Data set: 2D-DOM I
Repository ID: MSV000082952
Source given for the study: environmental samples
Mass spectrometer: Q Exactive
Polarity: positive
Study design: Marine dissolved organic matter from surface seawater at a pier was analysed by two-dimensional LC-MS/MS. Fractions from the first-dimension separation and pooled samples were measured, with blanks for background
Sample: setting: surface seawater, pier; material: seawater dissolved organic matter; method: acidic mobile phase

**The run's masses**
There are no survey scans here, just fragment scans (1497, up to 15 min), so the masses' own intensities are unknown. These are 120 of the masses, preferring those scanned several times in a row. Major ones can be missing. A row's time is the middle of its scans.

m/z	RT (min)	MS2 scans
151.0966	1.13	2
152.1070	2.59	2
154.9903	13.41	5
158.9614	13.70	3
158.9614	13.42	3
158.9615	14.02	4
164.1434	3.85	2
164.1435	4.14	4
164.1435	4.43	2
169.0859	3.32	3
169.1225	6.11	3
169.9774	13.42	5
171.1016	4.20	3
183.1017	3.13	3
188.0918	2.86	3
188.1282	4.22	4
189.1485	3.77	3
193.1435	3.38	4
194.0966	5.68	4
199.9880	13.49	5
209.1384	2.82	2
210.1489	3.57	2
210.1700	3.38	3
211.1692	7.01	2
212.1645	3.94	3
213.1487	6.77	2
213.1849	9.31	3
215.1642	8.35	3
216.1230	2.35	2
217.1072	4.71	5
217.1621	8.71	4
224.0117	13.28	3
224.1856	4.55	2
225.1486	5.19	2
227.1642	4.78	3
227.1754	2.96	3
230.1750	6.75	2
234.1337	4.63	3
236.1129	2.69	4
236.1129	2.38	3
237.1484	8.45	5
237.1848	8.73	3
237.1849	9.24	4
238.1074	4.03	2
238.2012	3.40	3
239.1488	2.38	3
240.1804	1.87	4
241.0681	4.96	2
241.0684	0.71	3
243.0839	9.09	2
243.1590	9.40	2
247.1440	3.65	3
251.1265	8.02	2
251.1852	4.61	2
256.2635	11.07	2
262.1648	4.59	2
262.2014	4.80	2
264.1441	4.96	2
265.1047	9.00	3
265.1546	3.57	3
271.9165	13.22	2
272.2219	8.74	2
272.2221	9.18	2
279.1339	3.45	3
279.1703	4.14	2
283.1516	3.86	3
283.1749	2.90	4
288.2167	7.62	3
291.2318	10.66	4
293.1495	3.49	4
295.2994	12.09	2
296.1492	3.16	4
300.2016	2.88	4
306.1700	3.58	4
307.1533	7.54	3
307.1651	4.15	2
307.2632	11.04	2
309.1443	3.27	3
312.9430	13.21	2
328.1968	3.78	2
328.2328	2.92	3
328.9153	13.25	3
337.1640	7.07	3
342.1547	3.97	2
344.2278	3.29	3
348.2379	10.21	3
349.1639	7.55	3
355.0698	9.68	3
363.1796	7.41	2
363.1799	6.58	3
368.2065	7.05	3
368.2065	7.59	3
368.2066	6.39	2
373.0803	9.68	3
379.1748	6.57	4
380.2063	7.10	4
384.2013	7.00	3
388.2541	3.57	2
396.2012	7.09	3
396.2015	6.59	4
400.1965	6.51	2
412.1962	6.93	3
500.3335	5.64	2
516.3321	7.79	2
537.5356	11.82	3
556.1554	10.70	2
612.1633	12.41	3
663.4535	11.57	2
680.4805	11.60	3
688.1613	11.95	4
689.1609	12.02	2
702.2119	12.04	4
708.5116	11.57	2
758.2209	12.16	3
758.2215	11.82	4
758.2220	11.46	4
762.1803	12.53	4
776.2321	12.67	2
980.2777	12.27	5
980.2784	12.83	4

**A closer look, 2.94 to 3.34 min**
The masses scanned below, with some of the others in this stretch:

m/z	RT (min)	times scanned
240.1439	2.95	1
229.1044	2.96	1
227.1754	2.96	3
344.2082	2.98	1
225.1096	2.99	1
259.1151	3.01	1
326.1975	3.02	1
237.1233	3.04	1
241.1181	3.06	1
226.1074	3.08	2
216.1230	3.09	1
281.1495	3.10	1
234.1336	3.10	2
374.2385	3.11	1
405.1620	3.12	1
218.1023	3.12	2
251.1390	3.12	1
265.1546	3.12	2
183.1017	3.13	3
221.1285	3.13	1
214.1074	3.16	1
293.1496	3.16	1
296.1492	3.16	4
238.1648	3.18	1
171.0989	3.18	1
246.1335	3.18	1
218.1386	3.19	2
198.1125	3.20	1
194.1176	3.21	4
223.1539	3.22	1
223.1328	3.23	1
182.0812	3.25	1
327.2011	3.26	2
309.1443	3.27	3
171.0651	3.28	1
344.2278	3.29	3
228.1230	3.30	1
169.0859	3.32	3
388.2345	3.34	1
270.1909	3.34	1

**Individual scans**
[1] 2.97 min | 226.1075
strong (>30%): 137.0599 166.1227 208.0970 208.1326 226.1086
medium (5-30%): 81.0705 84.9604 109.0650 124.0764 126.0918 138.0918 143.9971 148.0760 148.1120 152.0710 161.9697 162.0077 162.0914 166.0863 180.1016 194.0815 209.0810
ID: Ion C11H16NO4+, likely [M+H]+ of C11H15NO4; structure open.
Peak formulas, by exact mass:
81.0705: C6H9+
109.0650: C7H9O+
124.0764: C7H10NO+
126.0918: C7H12NO+
137.0599: C8H9O2+
138.0918: C8H12NO+
148.0760: C9H10NO+
148.1120: C10H14N+
152.0710: C8H10NO2+
162.0914: C10H12NO+
166.0863: C9H12NO2+
180.1016: C10H14NO2+
194.0815: C10H12NO3+
208.0970: C11H14NO3+
209.0810: C11H13O4+
226.1086: C11H16NO4+ precursor

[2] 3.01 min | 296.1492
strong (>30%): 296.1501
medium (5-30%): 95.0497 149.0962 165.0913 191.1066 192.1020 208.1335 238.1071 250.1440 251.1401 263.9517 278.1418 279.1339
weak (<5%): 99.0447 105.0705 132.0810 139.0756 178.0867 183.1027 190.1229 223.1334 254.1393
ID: Ion C15H22NO5+, likely [M+H]+ of C15H21NO5; structure open.
Peak formulas, by exact mass:
95.0497: C6H7O+
99.0447: C5H7O2+
105.0705: C8H9+
132.0810: C9H10N+
139.0756: C8H11O2+
149.0962: C10H13O+
165.0913: C10H13O2+
178.0867: C10H12NO2+
183.1027: C10H15O3+
190.1229: C12H16NO+
191.1066: C12H15O2+
192.1020: C11H14NO2+
208.1335: C12H18NO2+
223.1334: C13H19O3+
238.1071: C12H16NO4+
250.1440: C14H20NO3+
254.1393: C13H20NO4+
296.1501: C15H22NO5+ precursor

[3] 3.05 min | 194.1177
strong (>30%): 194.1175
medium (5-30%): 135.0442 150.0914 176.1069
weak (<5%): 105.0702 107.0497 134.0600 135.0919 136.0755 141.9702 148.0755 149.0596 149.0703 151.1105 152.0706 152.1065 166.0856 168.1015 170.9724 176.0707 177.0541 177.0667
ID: Ion C11H16NO2+, likely [M+H]+ of C11H15NO2; structure open.
Candidates for C11H15NO2 [M+H]+, with the chance of each:
2-phenyl-2-(propylamino)acetic acid, CCCNC(C(=O)O)c1ccccc1 (0.13)
2-phenyl-2-(trimethylazaniumyl)acetate, C[N+](C)(C)C(C(=O)[O-])c1ccccc1 (0.07)
not listed (0.80)
Peak formulas, by exact mass:
107.0497: C7H7O+
135.0442: C8H7O2+
148.0755: C9H10NO+
150.0914: C9H12NO+
152.1065: C9H14NO+
168.1015: C9H14NO2+
176.1069: C11H14NO+
194.1175: C11H16NO2+ precursor

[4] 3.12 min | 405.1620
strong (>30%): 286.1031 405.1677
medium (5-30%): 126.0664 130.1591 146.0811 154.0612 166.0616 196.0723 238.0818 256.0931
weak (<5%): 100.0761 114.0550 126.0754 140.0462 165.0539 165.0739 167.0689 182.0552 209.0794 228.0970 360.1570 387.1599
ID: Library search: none. Tentative formulas, best first: C15H25N4O9+ 0.15. Fragments with one fitting formula: 154.0612 C6H8N3O2+, 146.0811 C6H12NO3+, 130.1591 C8H20N+, 126.0664 C5H8N3O+.

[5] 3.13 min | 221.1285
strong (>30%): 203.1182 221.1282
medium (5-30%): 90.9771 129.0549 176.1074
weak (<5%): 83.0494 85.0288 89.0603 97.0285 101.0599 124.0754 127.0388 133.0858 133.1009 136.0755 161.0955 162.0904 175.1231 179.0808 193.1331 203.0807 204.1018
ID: Ion C12H17N2O2+, likely [M+H]+ of C12H16N2O2; structure open. A better scan would help confirm this.
Peak formulas, by exact mass:
101.0599: C5H9O2+
124.0754: C7H10NO+
175.1231: C11H15N2+
176.1074: C11H14NO+
203.1182: C12H15N2O+
204.1018: C12H14NO2+
221.1282: C12H17N2O2+ precursor

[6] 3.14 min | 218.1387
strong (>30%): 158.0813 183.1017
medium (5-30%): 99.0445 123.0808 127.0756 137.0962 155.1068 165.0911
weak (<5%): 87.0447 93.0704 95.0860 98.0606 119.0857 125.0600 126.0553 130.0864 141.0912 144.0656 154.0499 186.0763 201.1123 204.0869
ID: Composition C10H20NO4+; not identified further.
Peak formulas, by exact mass:
99.0445: C5H7O2+
123.0808: C8H11O+
127.0756: C7H11O2+
137.0962: C9H13O+
141.0912: C8H13O2+
155.1068: C9H15O2+
158.0813: C7H12NO3+
165.0911: C10H13O2+
183.1017: C10H15O3+

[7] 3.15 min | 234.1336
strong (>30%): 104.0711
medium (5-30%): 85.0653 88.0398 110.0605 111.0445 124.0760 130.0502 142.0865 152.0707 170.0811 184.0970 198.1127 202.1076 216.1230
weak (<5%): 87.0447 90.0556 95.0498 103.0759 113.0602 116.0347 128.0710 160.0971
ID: Tentatively Methyl pantothenate, COC(=O)CCNC(=O)C(O)C(C)(C)CO (C10H19NO5, [M+H]+).
Candidates for C10H19NO5 [M+H]+, with the chance of each:
Methyl pantothenate, COC(=O)CCNC(=O)C(O)C(C)(C)CO (0.61)
not listed (0.39)
Peak formulas, by exact mass:
85.0653: C5H9O+
87.0447: C4H7O2+
88.0398: C3H6NO2+
103.0759: C5H11O2+
104.0711: C4H10NO2+
110.0605: C6H8NO+
111.0445: C6H7O2+
124.0760: C7H10NO+
128.0710: C6H10NO2+
130.0502: C5H8NO3+
142.0865: C7H12NO2+
152.0707: C8H10NO2+
160.0971: C7H14NO3+
170.0811: C8H12NO3+
184.0970: C9H14NO3+
198.1127: C10H16NO3+
202.1076: C9H16NO4+
216.1230: C10H18NO4+

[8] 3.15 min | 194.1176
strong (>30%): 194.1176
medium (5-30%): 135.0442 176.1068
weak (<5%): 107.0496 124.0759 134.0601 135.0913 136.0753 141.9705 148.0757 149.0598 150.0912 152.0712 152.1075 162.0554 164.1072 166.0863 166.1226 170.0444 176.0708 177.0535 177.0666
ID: Ion C11H16NO2+, likely [M+H]+ of C11H15NO2; structure open.
Candidates for C11H15NO2 [M+H]+, with the chance of each:
2-phenyl-2-(propylamino)acetic acid, CCCNC(C(=O)O)c1ccccc1 (0.13)
2-phenyl-2-(trimethylazaniumyl)acetate, C[N+](C)(C)C(C(=O)[O-])c1ccccc1 (0.07)
not listed (0.80)
Peak formulas, by exact mass:
107.0496: C7H7O+
134.0601: C8H8NO+
135.0442: C8H7O2+
148.0757: C9H10NO+
150.0912: C9H12NO+
152.1075: C9H14NO+
166.0863: C9H12NO2+
176.1068: C11H14NO+
194.1176: C11H16NO2+ precursor

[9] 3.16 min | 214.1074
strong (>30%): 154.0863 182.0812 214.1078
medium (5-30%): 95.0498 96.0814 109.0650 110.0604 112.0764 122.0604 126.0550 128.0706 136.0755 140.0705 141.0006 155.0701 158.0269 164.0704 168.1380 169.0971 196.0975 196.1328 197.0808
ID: Composition C10H16NO4+; not identified further.
Peak formulas, by exact mass:
95.0498: C6H7O+
96.0814: C6H10N+
109.0650: C7H9O+
110.0604: C6H8NO+
112.0764: C6H10NO+
122.0604: C7H8NO+
126.0550: C6H8NO2+
128.0706: C6H10NO2+
136.0755: C8H10NO+
140.0705: C7H10NO2+
154.0863: C8H12NO2+
155.0701: C8H11O3+
164.0704: C9H10NO2+
182.0812: C9H12NO3+
196.0975: C10H14NO3+
197.0808: C10H13O4+
214.1078: C10H16NO4+ precursor

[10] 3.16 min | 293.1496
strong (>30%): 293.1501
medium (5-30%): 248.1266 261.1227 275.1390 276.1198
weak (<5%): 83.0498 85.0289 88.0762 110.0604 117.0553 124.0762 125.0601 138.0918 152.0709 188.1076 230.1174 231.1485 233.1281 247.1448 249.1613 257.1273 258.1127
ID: Composition C15H21N2O4+; not identified further.
Candidates for C15H20N2O4 [M+H]+, with the chance of each:
Epiderstatin, CC1CC(C)C(O)=NC1=CC(=O)CC1CC(=O)N=C(O)C1 (0.19)
Bripiodionen, CC(C)C1OC(=C2C(=O)C(CC(N)=O)N=C2O)C=CC1C (0.15)
CC1CC(C)C(O)=C(C(=N)CC2CC(=O)NC(=O)C2)C1=O (0.04)
CC1(C)CC(=O)C(C(=N)CC2CC(=O)NC(=O)C2)=C(O)C1 (0.04)
not listed (0.58)
Peak formulas, by exact mass:
83.0498: C5H7O+
85.0289: C4H5O2+
88.0762: C4H10NO+
110.0604: C6H8NO+
117.0553: C5H9O3+
124.0762: C7H10NO+
125.0601: C7H9O2+
138.0918: C8H12NO+
152.0709: C8H10NO2+
188.1076: C12H14NO+
230.1174: C14H16NO2+
233.1281: C13H17N2O2+
247.1448: C14H19N2O2+
249.1613: C14H21N2O2+
258.1127: C15H16NO3+
275.1390: C15H19N2O3+
293.1501: C15H21N2O4+ precursor

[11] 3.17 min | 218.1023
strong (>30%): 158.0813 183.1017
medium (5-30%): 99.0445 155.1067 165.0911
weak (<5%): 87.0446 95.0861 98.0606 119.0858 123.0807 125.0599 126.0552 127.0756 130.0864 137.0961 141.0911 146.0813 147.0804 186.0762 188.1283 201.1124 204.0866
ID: Composition C9H16NO5+; not identified further. Class: Carboxylic acids and derivatives.
Peak formulas, by exact mass:
98.0606: C5H8NO+
99.0445: C5H7O2+
123.0807: C8H11O+
158.0813: C7H12NO3+
204.0866: C8H14NO5+

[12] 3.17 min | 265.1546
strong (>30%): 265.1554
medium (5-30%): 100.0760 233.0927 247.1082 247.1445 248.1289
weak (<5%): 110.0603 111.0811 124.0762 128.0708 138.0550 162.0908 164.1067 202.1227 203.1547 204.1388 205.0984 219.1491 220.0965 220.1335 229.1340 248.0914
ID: Tentative composition C14H21N2O3+.
Peak formulas, by exact mass:
100.0760: C5H10NO+
110.0603: C6H8NO+
111.0811: C7H11O+
124.0762: C7H10NO+
128.0708: C6H10NO2+
138.0550: C7H8NO2+
162.0908: C10H12NO+
164.1067: C10H14NO+
202.1227: C13H16NO+
203.1547: C13H19N2+
204.1388: C13H18NO+
205.0984: C11H13N2O2+
219.1491: C13H19N2O+
220.0965: C12H14NO3+
220.1335: C13H18NO2+
229.1340: C14H17N2O+
247.1445: C14H19N2O2+
248.1289: C14H18NO3+
265.1554: C14H21N2O3+ precursor

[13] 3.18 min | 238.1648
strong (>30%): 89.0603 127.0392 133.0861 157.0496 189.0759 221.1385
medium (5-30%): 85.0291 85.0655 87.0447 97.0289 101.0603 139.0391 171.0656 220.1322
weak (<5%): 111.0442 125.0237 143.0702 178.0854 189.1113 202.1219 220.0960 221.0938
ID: Tentatively 15-Crown-5, C1COCCOCCOCCOCCO1 (C10H20O5, [M+NH4]+).
Candidates for C10H20O5 [M+NH4]+, with the chance of each:
15-Crown-5, C1COCCOCCOCCOCCO1 (0.64)
not listed (0.36)
Peak formulas, by exact mass:
85.0291: C4H5O2+
85.0655: C5H9O+
87.0447: C4H7O2+
89.0603: C4H9O2+
97.0289: C5H5O2+
101.0603: C5H9O2+
127.0392: C6H7O3+
133.0861: C6H13O3+
143.0702: C7H11O3+
221.1385: C10H21O5+

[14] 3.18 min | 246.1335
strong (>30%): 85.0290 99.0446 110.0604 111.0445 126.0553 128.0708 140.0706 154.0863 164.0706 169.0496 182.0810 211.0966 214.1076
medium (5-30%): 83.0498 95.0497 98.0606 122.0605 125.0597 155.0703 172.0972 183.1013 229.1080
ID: Ion C11H20NO5+, likely [M+H]+ of C11H19NO5; structure open.
Peak formulas, by exact mass:
83.0498: C5H7O+
85.0290: C4H5O2+
95.0497: C6H7O+
98.0606: C5H8NO+
99.0446: C5H7O2+
110.0604: C6H8NO+
111.0445: C6H7O2+
122.0605: C7H8NO+
125.0597: C7H9O2+
126.0553: C6H8NO2+
128.0708: C6H10NO2+
140.0706: C7H10NO2+
154.0863: C8H12NO2+
155.0703: C8H11O3+
164.0706: C9H10NO2+
169.0496: C8H9O4+
172.0972: C8H14NO3+
182.0810: C9H12NO3+
183.1013: C10H15O3+
211.0966: C11H15O4+
214.1076: C10H16NO4+
229.1080: C11H17O5+

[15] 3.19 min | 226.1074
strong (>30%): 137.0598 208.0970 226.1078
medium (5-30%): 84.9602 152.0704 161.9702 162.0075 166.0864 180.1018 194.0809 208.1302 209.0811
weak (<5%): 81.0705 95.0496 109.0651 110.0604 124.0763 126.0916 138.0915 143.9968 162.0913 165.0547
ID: Ion C11H16NO4+, likely [M+H]+ of C11H15NO4; structure open.
Peak formulas, by exact mass:
81.0705: C6H9+
95.0496: C6H7O+
109.0651: C7H9O+
110.0604: C6H8NO+
124.0763: C7H10NO+
126.0916: C7H12NO+
137.0598: C8H9O2+
138.0915: C8H12NO+
152.0704: C8H10NO2+
162.0913: C10H12NO+
165.0547: C9H9O3+
166.0864: C9H12NO2+
180.1018: C10H14NO2+
194.0809: C10H12NO3+
208.0970: C11H14NO3+
209.0811: C11H13O4+
226.1078: C11H16NO4+ precursor

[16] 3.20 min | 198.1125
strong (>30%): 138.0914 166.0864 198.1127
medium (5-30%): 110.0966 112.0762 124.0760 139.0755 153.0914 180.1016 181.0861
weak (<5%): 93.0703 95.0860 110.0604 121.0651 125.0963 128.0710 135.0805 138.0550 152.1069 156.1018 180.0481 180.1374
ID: Composition C10H16NO3+; not identified further.
Peak formulas, by exact mass:
110.0966: C7H12N+
112.0762: C6H10NO+
124.0760: C7H10NO+
125.0963: C8H13O+
138.0550: C7H8NO2+
138.0914: C8H12NO+
139.0755: C8H11O2+
152.1069: C9H14NO+
153.0914: C9H13O2+
156.1018: C8H14NO2+
166.0864: C9H12NO2+
180.1016: C10H14NO2+
181.0861: C10H13O3+
198.1127: C10H16NO3+ precursor

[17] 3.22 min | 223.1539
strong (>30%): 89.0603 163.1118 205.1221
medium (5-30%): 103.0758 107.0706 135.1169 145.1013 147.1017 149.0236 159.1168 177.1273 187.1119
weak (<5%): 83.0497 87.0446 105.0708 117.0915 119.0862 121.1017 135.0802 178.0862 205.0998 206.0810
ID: Ion C10H23O5+, likely [M+H]+ of C10H22O5; structure open.

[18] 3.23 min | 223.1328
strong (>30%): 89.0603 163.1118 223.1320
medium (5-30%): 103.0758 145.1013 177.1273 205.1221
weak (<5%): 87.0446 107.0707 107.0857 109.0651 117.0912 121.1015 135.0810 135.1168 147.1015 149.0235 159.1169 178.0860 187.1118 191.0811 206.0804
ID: Composition C13H19O3+; not identified further.
Peak formulas, by exact mass:
87.0446: C4H7O2+
103.0758: C5H11O2+
107.0707: C4H11O3+
121.1015: C9H13+
135.1168: C10H15+
145.1013: C11H13+
147.1015: C7H15O3+
159.1169: C12H15+
163.1118: C11H15O+
177.1273: C12H17O+
187.1118: C13H15O+
205.1221: C13H17O2+
223.1320: C13H19O3+ precursor

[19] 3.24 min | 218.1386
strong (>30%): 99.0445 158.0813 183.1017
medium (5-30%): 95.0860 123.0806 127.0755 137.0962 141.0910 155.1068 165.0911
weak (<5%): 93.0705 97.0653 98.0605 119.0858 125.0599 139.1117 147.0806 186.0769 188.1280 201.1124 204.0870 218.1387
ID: Composition C10H20NO4+; not identified further.
Peak formulas, by exact mass:
95.0860: C7H11+
99.0445: C5H7O2+
123.0806: C8H11O+
125.0599: C7H9O2+
127.0755: C7H11O2+
137.0962: C9H13O+
141.0910: C8H13O2+
155.1068: C9H15O2+
158.0813: C7H12NO3+
165.0911: C10H13O2+
183.1017: C10H15O3+
188.1280: C9H18NO3+
201.1124: C10H17O4+
218.1387: C10H20NO4+ precursor

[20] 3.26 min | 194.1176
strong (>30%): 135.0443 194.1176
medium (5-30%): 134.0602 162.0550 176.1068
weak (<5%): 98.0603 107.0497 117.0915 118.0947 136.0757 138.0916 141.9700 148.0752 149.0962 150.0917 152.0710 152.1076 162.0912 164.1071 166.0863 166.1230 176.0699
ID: Composition C11H16NO2+; not identified further. A better scan would help confirm this.
Peak formulas, by exact mass:
98.0603: C5H8NO+
107.0497: C7H7O+
134.0602: C8H8NO+
135.0443: C8H7O2+
136.0757: C8H10NO+
148.0752: C9H10NO+
150.0917: C9H12NO+
162.0912: C10H12NO+
164.1071: C10H14NO+
166.0863: C9H12NO2+
166.1230: C10H16NO+
176.1068: C11H14NO+
194.1176: C11H16NO2+ precursor

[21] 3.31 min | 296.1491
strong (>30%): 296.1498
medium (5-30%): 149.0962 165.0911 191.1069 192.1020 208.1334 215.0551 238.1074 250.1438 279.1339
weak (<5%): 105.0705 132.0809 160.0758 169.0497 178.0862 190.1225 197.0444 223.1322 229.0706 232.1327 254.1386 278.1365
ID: Ion C15H22NO5+, likely [M+H]+ of C15H21NO5; structure open.
Peak formulas, by exact mass:
105.0705: C8H9+
132.0809: C9H10N+
149.0962: C10H13O+
160.0758: C10H10NO+
165.0911: C10H13O2+
169.0497: C8H9O4+
178.0862: C10H12NO2+
190.1225: C12H16NO+
191.1069: C12H15O2+
192.1020: C11H14NO2+
197.0444: C9H9O5+
208.1334: C12H18NO2+
238.1074: C12H16NO4+
250.1438: C14H20NO3+
254.1386: C13H20NO4+
296.1498: C15H22NO5+ precursor

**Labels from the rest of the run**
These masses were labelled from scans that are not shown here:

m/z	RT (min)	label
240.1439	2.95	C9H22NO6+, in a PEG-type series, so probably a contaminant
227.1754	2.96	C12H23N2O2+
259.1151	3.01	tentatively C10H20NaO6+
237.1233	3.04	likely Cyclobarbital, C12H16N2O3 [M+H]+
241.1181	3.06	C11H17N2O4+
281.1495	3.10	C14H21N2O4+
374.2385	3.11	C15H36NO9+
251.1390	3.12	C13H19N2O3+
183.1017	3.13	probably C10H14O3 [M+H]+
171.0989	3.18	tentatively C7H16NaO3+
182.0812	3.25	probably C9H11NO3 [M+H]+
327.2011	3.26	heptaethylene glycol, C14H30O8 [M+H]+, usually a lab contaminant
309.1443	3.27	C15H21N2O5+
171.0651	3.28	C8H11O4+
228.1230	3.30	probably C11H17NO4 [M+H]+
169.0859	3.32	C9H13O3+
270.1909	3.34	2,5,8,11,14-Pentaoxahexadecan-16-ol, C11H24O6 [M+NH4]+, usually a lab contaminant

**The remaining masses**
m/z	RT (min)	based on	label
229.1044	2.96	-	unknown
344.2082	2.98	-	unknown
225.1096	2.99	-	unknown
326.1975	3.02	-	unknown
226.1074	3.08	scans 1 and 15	probably C11H15NO4 [M+H]+
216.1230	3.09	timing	probably [M+H-H2O]+ of the molecule that gives 234.1336 (tentatively Methyl pantothenate)
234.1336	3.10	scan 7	tentatively Methyl pantothenate, C10H19NO5 [M+H]+
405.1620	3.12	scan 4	unknown
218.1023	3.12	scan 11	C9H16NO5+
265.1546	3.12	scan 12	tentatively C14H21N2O3+
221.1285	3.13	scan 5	probably C12H16N2O2 [M+H]+
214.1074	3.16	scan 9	C10H16NO4+
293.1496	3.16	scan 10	C15H21N2O4+
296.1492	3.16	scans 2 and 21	probably C15H21NO5 [M+H]+
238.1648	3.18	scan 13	tentatively 15-Crown-5, C10H20O5 [M+NH4]+, usually a lab contaminant
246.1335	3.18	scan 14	probably C11H19NO5 [M+H]+
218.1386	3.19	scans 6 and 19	C10H20NO4+
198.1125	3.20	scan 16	C10H16NO3+
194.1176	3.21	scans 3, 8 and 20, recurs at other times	probably C11H15NO2 [M+H]+ (perhaps background, or a peak's tail)
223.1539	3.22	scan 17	probably C10H22O5 [M+H]+
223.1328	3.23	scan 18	C13H19O3+
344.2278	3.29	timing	probably [M+NH4]+ of the molecule that gives 327.2011 (heptaethylene glycol), usually a lab contaminant
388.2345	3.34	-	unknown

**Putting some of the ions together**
- At 3.10 min, 2 masses probably come from one molecule, tentatively Methyl pantothenate (C10H19NO5): 234.1336 [M+H]+ and 216.1230 [M+H-H2O]+.
- At 3.26 min, 2 masses probably come from one molecule, heptaethylene glycol (C14H30O8), usually a lab contaminant: 327.2011 [M+H]+ and 344.2278 [M+NH4]+.